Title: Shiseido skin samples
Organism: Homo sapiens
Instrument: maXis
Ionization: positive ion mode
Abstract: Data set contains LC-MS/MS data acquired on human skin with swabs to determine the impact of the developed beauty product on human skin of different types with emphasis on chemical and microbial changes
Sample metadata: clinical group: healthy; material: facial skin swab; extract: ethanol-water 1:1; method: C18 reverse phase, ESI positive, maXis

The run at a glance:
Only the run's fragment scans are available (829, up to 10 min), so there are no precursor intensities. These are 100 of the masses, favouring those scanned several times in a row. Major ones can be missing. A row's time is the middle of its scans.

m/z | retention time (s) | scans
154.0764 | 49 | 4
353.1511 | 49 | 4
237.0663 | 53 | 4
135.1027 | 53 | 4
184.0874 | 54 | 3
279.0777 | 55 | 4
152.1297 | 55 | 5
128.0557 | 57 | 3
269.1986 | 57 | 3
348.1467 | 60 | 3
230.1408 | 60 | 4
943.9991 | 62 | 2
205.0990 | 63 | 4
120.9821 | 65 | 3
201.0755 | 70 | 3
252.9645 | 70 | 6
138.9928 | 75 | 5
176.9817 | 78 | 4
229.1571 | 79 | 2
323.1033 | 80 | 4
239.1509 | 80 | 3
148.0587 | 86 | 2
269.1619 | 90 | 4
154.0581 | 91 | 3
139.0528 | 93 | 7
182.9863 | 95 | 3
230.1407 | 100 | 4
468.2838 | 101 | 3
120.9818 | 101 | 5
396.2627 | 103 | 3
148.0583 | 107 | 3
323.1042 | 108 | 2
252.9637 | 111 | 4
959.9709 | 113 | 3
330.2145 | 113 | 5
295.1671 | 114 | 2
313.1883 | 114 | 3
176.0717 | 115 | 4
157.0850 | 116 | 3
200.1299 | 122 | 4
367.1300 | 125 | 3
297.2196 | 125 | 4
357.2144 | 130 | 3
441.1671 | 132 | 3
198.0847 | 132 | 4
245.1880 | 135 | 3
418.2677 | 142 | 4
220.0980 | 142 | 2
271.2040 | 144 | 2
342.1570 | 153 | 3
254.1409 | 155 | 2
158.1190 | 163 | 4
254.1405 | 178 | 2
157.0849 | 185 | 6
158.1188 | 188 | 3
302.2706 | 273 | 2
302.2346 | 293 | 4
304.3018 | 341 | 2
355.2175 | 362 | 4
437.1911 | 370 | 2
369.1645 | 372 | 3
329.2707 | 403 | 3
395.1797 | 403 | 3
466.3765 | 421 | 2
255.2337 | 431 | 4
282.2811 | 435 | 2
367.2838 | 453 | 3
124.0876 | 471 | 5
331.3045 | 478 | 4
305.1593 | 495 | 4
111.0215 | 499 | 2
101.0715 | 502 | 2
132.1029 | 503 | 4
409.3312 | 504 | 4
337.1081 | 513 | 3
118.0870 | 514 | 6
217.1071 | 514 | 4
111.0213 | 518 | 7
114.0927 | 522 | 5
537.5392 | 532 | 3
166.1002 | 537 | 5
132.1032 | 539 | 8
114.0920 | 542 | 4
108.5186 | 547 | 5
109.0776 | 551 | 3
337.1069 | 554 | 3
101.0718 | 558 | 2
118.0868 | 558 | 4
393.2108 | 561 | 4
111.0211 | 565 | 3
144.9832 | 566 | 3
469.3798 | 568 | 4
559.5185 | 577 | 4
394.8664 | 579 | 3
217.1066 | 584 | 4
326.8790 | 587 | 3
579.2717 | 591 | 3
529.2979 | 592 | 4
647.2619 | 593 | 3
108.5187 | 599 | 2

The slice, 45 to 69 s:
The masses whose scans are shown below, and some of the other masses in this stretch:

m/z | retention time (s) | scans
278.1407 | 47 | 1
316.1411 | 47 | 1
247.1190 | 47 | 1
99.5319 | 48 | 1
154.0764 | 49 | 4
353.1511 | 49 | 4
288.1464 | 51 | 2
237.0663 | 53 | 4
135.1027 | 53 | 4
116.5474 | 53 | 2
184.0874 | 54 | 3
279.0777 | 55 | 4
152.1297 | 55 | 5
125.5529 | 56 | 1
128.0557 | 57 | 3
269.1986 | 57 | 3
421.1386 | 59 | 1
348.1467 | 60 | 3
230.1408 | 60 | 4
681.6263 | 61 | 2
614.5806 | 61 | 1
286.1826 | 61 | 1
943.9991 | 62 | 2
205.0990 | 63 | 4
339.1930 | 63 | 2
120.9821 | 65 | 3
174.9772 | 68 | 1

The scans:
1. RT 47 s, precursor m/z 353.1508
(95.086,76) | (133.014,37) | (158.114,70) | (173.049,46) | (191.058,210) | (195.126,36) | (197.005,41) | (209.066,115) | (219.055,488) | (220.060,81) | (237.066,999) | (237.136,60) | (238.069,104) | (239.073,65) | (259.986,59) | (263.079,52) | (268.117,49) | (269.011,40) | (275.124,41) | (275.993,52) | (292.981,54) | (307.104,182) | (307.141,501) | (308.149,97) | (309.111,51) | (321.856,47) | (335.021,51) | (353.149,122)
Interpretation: Ion formula probably C20H21N2O4+. Estimated probability 0.71.
Peaks:
- m/z 95.086 C7H11+
- m/z 237.066 C14H9N2O2+
- m/z 263.079 C16H11N2O2+ loss of C4H10O2
- m/z 307.104 C18H15N2O3+ loss of C2H6O
- m/z 307.141 C19H19N2O2+ loss of CH2O2
- m/z 309.111 C19H17O4+ loss of CH4N2
- m/z 353.149 C20H21N2O4+ precursor

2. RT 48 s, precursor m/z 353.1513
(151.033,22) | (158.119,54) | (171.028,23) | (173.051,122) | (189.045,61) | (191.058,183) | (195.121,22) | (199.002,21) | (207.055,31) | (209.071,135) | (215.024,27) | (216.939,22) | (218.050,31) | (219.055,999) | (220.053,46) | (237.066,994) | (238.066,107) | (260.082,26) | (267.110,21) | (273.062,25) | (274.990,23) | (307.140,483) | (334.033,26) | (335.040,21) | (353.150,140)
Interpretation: Ion formula probably C20H21N2O4+. A better scan would help confirm this. Estimated probability 0.70.
Peaks:
- m/z 209.071 C13H9N2O+
- m/z 237.066 C14H9N2O2+
- m/z 353.150 C20H21N2O4+ precursor

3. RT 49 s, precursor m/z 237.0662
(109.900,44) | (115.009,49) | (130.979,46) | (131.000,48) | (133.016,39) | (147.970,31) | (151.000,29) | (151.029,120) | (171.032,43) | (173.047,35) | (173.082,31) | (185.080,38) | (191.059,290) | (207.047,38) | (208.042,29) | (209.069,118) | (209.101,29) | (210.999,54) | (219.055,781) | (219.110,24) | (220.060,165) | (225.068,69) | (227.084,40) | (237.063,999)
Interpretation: Likely formula C14H8N2O2 ([M+H]+, ion C14H9N2O2+). A better scan would help confirm this. Estimated probability 0.83.
Peaks:
- m/z 191.059 C13H7N2+ loss of CH2O2
- m/z 209.069 C13H9N2O+ loss of CO
- m/z 237.063 C14H9N2O2+ precursor
Structure candidates for C14H8N2O2 [M+H]+, most likely first:
- 0.22 O=c1[nH]c2cc3c4c(cccc4c2[nH]c1=O)C=C3
- 0.09 O=c1ccc2nc(O)cc3c4ccccc4n1c23
- 0.07 O=c1cccc(C#CC#Cc2cccc(=O)[nH]2)[nH]1
- 0.62 other

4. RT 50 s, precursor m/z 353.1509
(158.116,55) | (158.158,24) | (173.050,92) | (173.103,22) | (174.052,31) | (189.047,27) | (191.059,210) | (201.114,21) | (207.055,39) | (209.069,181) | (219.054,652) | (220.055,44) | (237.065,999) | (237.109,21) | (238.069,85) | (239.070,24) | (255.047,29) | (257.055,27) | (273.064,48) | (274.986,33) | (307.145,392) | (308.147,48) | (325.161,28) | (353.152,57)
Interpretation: Ion formula probably C20H21N2O4+. Estimated probability 0.71.
Peaks:
- m/z 191.059 C13H7N2+
- m/z 209.069 C13H9N2O+
- m/z 237.065 C14H9N2O2+
- m/z 273.064 C17H9N2O2+
- m/z 307.145 C19H19N2O2+ loss of CH2O2
- m/z 353.152 C20H21N2O4+ precursor

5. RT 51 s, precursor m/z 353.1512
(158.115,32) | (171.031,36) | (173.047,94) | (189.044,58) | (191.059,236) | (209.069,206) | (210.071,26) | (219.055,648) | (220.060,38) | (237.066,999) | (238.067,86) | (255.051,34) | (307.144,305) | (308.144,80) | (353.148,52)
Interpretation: Ion formula probably C20H21N2O4+. Estimated probability 0.71.
Peaks:
- m/z 191.059 C13H7N2+
- m/z 237.066 C14H9N2O2+
- m/z 307.144 C19H19N2O2+ loss of CH2O2
- m/z 353.148 C20H21N2O4+ precursor

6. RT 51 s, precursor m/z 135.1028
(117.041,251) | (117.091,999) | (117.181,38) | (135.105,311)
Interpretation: Likely formula C6H14O3 ([M+H]+, ion C6H15O3+). A better scan would help confirm this. Estimated probability 0.92.
Peaks:
- m/z 117.091 C6H13O2+ loss of H2O
Structure candidates for C6H14O3 [M+H]+, most likely first:
- 0.15 Trimethylolpropane, CCC(CO)(CO)CO
- 0.05 1,1'-oxydi-2-propanol, CC(O)COCC(C)O
- 0.80 other

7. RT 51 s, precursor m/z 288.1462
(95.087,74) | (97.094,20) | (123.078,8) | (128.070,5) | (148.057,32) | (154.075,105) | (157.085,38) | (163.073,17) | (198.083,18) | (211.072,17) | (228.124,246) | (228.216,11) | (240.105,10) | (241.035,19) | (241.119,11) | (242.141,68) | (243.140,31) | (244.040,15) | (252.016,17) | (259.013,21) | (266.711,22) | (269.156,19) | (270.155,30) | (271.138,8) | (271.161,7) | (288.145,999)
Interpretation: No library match. No confident formula. Precursor loses CH2O2 to 242.141, C2H4O2 to 228.124. By mass alone: 95.087 C7H11+.

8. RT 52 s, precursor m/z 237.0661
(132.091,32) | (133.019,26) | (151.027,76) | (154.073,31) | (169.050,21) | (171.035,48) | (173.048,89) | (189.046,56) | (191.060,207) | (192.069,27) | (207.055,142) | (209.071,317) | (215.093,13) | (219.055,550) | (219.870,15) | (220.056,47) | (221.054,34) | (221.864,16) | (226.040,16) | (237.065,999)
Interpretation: Likely formula C14H8N2O2 ([M+H]+, ion C14H9N2O2+). A better scan would help confirm this. Estimated probability 0.85.
Peaks:
- m/z 191.060 C13H7N2+ loss of CH2O2
- m/z 207.055 C13H7N2O+ loss of CH2O
- m/z 209.071 C13H9N2O+ loss of CO
- m/z 237.065 C14H9N2O2+ precursor
Structure candidates for C14H8N2O2 [M+H]+, most likely first:
- 0.22 O=c1[nH]c2cc3c4c(cccc4c2[nH]c1=O)C=C3
- 0.09 O=c1ccc2nc(O)cc3c4ccccc4n1c23
- 0.07 O=c1cccc(C#CC#Cc2cccc(=O)[nH]2)[nH]1
- 0.62 other

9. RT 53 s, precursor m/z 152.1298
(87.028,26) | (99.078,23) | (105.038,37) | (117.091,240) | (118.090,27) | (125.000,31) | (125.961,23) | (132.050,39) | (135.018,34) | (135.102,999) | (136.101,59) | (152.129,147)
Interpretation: Elutes with scan 6, and together they fit one molecule, C6H14O3, as [M+H]+ there and [M+NH4]+ here. So this ion is probably C6H18NO3+.
Peaks:
- m/z 117.091 C6H13O2+ loss of H2O + NH3
- m/z 135.102 C6H15O3+ loss of NH3
- m/z 152.129 C6H18NO3+ precursor
Structure candidates for C6H14O3 [M+NH4]+, most likely first:
- 0.17 1,1'-oxydi-2-propanol, CC(O)COCC(C)O
- 0.12 poly(propylene glycol) macromolecule, CC(O)COC(C)CO
- 0.07 3-(3-hydroxypropoxy)propan-1-ol, OCCCOCCCO
- 0.64 other

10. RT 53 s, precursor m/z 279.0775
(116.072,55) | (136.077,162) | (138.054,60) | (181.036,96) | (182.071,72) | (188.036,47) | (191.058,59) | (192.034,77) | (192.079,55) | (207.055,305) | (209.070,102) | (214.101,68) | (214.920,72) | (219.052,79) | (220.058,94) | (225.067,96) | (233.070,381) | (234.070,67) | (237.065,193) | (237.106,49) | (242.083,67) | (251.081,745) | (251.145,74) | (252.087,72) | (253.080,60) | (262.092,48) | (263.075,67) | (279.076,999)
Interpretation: Ion formula probably C16H11N2O3+. A better scan would help confirm this. Estimated probability 0.74.
Peaks:
- m/z 188.036 C10H6NO3+ loss of C6H5N
- m/z 192.079 C14H10N+ loss of C2HNO3
- m/z 207.055 C13H7N2O+ loss of C3H4O2
- m/z 209.070 C13H9N2O+ loss of C3H2O2
- m/z 225.067 C13H9N2O2+ loss of C3H2O
- m/z 233.070 C15H9N2O+ loss of CH2O2
- m/z 237.065 C14H9N2O2+ loss of C2H2O
- m/z 251.081 C15H11N2O2+ loss of CO
- m/z 279.076 C16H11N2O3+ precursor

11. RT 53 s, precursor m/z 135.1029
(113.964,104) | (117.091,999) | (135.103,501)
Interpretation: Likely formula C6H14O3 ([M+H]+, ion C6H15O3+). Estimated probability 0.79.
Peaks:
- m/z 117.091 C6H13O2+ loss of H2O
- m/z 135.103 C6H15O3+ precursor

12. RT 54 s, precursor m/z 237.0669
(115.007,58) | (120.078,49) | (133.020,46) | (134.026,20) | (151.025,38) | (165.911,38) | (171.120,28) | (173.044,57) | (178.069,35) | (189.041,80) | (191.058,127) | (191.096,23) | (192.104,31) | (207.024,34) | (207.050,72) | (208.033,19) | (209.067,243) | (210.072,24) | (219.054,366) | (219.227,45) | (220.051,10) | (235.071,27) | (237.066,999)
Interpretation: Ion formula probably C14H9N2O2+. A better scan would help confirm this.

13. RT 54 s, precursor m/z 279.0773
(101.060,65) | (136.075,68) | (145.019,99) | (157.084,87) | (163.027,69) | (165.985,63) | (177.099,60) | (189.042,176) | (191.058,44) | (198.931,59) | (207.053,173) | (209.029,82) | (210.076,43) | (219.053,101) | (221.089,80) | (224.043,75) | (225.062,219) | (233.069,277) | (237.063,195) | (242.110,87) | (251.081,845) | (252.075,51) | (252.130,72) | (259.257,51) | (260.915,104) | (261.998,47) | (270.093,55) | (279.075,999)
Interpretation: Ion formula probably C16H11N2O3+. A better scan would help confirm this. Estimated probability 0.74.
Peaks:
- m/z 207.053 C13H7N2O+ loss of C3H4O2
- m/z 233.069 C15H9N2O+ loss of CH2O2
- m/z 237.063 C14H9N2O2+ loss of C2H2O
- m/z 251.081 C15H11N2O2+ loss of CO
- m/z 279.075 C16H11N2O3+ precursor

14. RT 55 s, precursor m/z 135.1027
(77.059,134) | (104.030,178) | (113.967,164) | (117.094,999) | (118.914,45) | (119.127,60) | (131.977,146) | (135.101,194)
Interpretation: Ion formula C6H15O3+; adduct and structure open. A better scan would help confirm this.

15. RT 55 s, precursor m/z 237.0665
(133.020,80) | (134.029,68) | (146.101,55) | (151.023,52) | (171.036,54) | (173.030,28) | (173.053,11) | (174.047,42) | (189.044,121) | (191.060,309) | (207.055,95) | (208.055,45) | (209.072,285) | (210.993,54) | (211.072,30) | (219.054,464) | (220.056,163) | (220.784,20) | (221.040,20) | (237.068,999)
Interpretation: Reads as metal adduct ion. Estimated probability 0.63.

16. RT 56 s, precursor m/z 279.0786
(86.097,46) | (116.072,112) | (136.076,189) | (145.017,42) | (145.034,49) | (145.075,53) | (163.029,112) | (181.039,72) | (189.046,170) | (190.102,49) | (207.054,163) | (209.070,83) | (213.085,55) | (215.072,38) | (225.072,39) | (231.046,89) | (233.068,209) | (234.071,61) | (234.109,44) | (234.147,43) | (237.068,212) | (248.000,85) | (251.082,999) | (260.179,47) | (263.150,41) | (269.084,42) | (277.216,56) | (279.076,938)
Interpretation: Ion formula probably C16H11N2O3+. A better scan would help confirm this. Estimated probability 0.71.
Peaks:
- m/z 207.054 C13H7N2O+ loss of C3H4O2
- m/z 209.070 C13H9N2O+ loss of C3H2O2
- m/z 233.068 C15H9N2O+ loss of CH2O2
- m/z 237.068 C14H9N2O2+ loss of C2H2O
- m/z 251.082 C15H11N2O2+ loss of CO
- m/z 279.076 C16H11N2O3+ precursor

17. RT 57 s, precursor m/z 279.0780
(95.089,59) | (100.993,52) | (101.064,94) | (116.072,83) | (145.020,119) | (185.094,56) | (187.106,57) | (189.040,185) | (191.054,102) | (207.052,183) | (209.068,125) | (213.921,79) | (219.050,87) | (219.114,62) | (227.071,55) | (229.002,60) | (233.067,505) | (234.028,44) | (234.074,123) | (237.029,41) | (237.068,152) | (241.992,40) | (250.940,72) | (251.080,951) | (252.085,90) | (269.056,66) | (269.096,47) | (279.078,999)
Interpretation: Ion formula probably C16H11N2O3+. A better scan would help confirm this. Estimated probability 0.74.
Peaks:
- m/z 237.068 C14H9N2O2+ loss of C2H2O
- m/z 251.080 C15H11N2O2+ loss of CO
- m/z 279.078 C16H11N2O3+ precursor

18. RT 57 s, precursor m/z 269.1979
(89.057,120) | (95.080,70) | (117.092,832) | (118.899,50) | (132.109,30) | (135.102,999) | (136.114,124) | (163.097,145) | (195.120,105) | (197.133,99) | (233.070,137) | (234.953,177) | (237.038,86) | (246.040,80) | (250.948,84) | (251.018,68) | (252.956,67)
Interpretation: Appears at about the same time as scan 6, and together they fit one molecule, C6H14O3, as [M+H]+ there and [2M+H]+ here. So this ion is probably C12H29O6+.
Peaks:
- m/z 117.092 C6H13O2+
- m/z 135.102 C6H15O3+

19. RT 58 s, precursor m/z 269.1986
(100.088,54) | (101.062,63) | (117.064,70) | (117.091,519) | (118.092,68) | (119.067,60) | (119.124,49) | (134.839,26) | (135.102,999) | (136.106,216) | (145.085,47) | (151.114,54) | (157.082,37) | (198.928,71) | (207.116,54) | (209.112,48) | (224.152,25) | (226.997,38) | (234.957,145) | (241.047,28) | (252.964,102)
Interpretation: Comes out with scan 6, and the two masses fit one molecule, C6H14O3, as [M+H]+ there and [2M+H]+ here. The ion is then C12H29O6+.
Peaks:
- m/z 117.091 C6H13O2+
- m/z 135.102 C6H15O3+
- m/z 145.085 C7H13O3+

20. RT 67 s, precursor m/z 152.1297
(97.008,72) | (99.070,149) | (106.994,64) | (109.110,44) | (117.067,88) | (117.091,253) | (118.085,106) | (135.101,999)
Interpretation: This mass peaks at the same time as that of scan 6, and together they fit one molecule, C6H14O3, as [M+H]+ there and [M+NH4]+ here. So this ion is probably C6H18NO3+.
Peaks:
- m/z 117.091 C6H13O2+ loss of H2O + NH3
- m/z 135.101 C6H15O3+ loss of NH3
Structure candidates for C6H14O3 [M+NH4]+, most likely first:
- 0.11 1,1'-oxydi-2-propanol, CC(O)COCC(C)O
- 0.09 2-(2-Ethoxyethoxy)ethanol, CCOCCOCCO
- 0.80 other

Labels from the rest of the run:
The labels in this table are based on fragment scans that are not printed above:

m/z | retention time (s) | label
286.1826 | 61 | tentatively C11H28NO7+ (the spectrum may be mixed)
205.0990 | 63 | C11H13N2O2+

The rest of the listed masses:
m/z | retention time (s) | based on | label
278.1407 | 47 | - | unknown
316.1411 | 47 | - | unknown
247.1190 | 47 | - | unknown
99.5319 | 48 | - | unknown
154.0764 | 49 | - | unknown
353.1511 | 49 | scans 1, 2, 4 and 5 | tentatively C20H21N2O4+
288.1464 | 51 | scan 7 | unknown
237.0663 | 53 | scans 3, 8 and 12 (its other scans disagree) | probably C14H8N2O2 [M+H]+
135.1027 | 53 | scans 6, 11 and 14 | probably C6H14O3 [M+H]+
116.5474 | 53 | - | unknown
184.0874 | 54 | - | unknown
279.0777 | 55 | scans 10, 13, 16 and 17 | tentatively C16H11N2O3+
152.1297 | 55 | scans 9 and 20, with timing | probably [M+NH4]+ of the molecule that gives 135.1027 (C6H14O3)
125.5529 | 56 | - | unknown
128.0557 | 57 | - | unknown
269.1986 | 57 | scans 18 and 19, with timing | probably [2M+H]+ of the molecule that gives 135.1027 (C6H14O3)
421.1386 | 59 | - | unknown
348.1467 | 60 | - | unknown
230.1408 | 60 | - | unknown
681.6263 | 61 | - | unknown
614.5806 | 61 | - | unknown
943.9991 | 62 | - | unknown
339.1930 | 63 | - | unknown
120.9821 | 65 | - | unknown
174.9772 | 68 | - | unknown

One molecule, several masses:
- At 53 s, 3 masses probably come from one molecule, C6H14O3: 135.1027 [M+H]+, 152.1297 [M+NH4]+ and 269.1986 [2M+H]+.